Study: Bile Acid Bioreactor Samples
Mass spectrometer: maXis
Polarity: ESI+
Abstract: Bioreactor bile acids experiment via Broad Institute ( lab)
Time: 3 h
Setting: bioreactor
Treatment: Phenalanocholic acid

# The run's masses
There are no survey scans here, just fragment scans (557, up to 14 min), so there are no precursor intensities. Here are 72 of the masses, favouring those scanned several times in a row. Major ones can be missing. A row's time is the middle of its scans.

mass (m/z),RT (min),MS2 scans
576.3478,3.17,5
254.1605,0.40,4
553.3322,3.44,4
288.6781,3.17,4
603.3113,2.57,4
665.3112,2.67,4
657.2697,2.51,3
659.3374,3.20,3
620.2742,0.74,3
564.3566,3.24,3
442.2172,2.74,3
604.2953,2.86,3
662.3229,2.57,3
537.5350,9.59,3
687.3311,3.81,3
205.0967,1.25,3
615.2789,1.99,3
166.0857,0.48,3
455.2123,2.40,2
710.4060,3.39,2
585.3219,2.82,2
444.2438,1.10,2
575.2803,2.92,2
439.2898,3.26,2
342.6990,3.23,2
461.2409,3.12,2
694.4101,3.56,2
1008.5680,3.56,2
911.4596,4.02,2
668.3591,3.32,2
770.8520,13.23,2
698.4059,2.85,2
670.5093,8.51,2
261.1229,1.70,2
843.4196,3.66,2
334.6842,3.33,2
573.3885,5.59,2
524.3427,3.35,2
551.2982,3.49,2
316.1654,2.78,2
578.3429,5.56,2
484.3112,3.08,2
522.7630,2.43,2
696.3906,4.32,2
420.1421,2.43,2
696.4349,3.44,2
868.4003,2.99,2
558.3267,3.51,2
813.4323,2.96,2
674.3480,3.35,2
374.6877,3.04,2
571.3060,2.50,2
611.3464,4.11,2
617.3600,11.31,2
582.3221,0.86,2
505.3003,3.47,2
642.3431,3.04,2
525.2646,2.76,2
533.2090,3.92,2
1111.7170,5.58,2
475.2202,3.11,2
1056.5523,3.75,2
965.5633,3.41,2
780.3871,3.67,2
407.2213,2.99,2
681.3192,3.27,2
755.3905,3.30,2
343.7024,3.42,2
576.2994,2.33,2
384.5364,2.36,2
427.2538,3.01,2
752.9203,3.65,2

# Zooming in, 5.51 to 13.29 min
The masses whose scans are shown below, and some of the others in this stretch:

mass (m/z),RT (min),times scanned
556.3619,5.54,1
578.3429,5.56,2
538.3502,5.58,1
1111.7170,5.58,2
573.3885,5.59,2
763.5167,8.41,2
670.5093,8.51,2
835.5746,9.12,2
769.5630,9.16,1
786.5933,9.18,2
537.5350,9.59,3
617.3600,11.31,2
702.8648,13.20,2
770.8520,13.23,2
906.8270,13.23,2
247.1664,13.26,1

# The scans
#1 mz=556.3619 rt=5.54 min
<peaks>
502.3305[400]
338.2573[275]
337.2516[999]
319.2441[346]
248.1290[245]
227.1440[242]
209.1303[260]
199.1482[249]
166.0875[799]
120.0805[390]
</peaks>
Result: C33H49NO6, seen as [M+H]+. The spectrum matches Phe-CA, CC(CCC(=O)NC(Cc1ccccc1)C(=O)O)C1CCC2C3C(O)CC4CC(O)CCC4(C)C3CC(O)C12C (MSI level 2).
Peak assignments: 502.3305 = C33H44NO3+ (3 H2O lost); 337.2516 = C24H33O+; 248.1290 = C14H18NO3+ (*C(C)CCC(=O)NC(Cc1ccccc1)C(=O)O); 227.1440 = C16H19O+; 209.1303 = C16H17+; 199.1482 = C15H19+; 166.0875 = C9H12NO2+ (*NC(Cc1ccccc1)C(=O)O); 120.0805 = C8H10N+ phenylalanine immonium

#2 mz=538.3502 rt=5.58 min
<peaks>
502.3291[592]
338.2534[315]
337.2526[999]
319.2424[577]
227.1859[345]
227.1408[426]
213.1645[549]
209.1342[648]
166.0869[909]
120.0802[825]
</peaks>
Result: Elutes with scan 1, and the two masses fit one molecule, C33H49NO6, as [M+H]+ there and [M+H-H2O]+ here. The ion is then C33H48NO5+.
Peak assignments: 502.3291 = C33H44NO3+ (2 H2O lost); 337.2526 = C24H33O+; 319.2424 = C24H31+; 227.1408 = C16H19O+; 213.1645 = C16H21+; 209.1342 = C16H17+; 166.0869 = C9H12NO2+; 120.0802 = C8H10N+

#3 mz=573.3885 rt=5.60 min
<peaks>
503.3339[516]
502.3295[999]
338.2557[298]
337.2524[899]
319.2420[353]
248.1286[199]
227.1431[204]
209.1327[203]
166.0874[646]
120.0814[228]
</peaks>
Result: Comes out with scan 1, and together they fit one molecule, C33H49NO6, as [M+H]+ there and [M+NH4]+ here. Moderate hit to Phe-CA, CC(CCC(=O)NC(Cc1ccccc1)C(=O)O)C1CCC2C3C(O)CC4CC(O)CCC4(C)C3CC(O)C12C; C33H49NO6 as [M+NH4]+. The formula is firmer than the structure.
Peak assignments: 502.3295 = C33H44NO3+; 337.2524 = C24H33O+; 319.2420 = C24H31+; 248.1286 = C14H18NO3+; 227.1431 = C16H19O+; 209.1327 = C16H17+; 166.0874 = C9H12NO2+; 120.0814 = C8H10N+

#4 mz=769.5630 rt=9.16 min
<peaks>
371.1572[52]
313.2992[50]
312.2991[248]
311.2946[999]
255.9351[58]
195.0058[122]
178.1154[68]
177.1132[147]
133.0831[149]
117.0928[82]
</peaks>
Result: Ion formula C40H81O13+; adduct and structure open. (p = 0.93).
Peak assignments: 371.1572 = C14H27O11+; 311.2946 = C20H39O2+; 177.1132 = C8H17O4+; 117.0928 = C6H13O2+

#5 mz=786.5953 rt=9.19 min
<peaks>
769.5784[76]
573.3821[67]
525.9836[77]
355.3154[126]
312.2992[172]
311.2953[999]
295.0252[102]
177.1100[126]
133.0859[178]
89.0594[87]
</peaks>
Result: [M+NH4]+ of C40H80O13; a weak lead is CCCCCCCCCCCCCCCCCC(=O)OCCOCCOCCOCCOCCOCCOCCOCCOCCOCCOCCO or something close to it. (p = 0.65).
Peak assignments: 573.3821 = C27H57O12+; 311.2953 = C20H39O2+; 177.1100 = C8H17O4+; 133.0859 = C6H13O3+; 89.0594 = C4H9O2+

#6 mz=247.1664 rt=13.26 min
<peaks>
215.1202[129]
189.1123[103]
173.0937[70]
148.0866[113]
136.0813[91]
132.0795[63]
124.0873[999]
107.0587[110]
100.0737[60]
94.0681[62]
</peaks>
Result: Ion formula C12H19N6+; adduct and structure open. (p = 0.99).
Peak assignments: 189.1123 = C10H13N4+ (C2H6N2 lost); 148.0866 = C8H10N3+ (C4H9N3 lost); 132.0795 = C9H10N+; 124.0873 = C6H10N3+; 107.0587 = C6H7N2+

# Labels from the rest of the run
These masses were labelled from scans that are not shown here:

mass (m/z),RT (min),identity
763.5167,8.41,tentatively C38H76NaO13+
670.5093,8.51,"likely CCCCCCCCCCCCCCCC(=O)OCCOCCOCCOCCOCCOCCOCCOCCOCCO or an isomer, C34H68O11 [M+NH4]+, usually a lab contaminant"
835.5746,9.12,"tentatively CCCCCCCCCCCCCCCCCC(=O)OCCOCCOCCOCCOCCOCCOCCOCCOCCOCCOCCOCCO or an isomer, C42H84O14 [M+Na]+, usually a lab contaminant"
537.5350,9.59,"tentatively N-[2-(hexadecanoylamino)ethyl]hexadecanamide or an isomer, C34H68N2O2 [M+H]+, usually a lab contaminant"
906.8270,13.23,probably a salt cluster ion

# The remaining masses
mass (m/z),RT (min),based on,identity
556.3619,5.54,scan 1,"putatively Phe-CA, C33H49NO6 [M+H]+"
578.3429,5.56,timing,probably [M+Na]+ of the molecule that gives 556.3619 (putatively Phe-CA)
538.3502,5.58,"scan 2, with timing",probably [M+H-H2O]+ of the molecule that gives 556.3619 (putatively Phe-CA)
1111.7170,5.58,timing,probably [2M+H]+ of the molecule that gives 556.3619 (putatively Phe-CA)
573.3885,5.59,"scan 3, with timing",probably [M+NH4]+ of the molecule that gives 556.3619 (putatively Phe-CA)
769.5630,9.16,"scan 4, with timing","probably [M+H]+ of the molecule that gives 786.5933 (C40H80O13), usually a lab contaminant"
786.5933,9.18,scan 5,"tentatively CCCCCCCCCCCCCCCCCC(=O)OCCOCCOCCOCCOCCOCCOCCOCCOCCOCCOCCO or an isomer, C40H80O13 [M+NH4]+, usually a lab contaminant"
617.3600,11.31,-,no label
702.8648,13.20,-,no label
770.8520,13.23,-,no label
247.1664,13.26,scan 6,C12H19N6+

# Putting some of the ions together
- At 5.54 min, 5 masses probably come from one molecule, putatively Phe-CA (C33H49NO6): 556.3619 [M+H]+, 578.3429 [M+Na]+, 573.3885 [M+NH4]+, 538.3502 [M+H-H2O]+ and 1111.7170 [2M+H]+.
- At 9.18 min, 2 masses probably come from one molecule, tentatively CCCCCCCCCCCCCCCCCC(=O)OCCOCCOCCOCCOCCOCCOCCOCCOCCOCCOCCO or an isomer (C40H80O13), usually a lab contaminant: 786.5933 [M+NH4]+ and 769.5630 [M+H]+.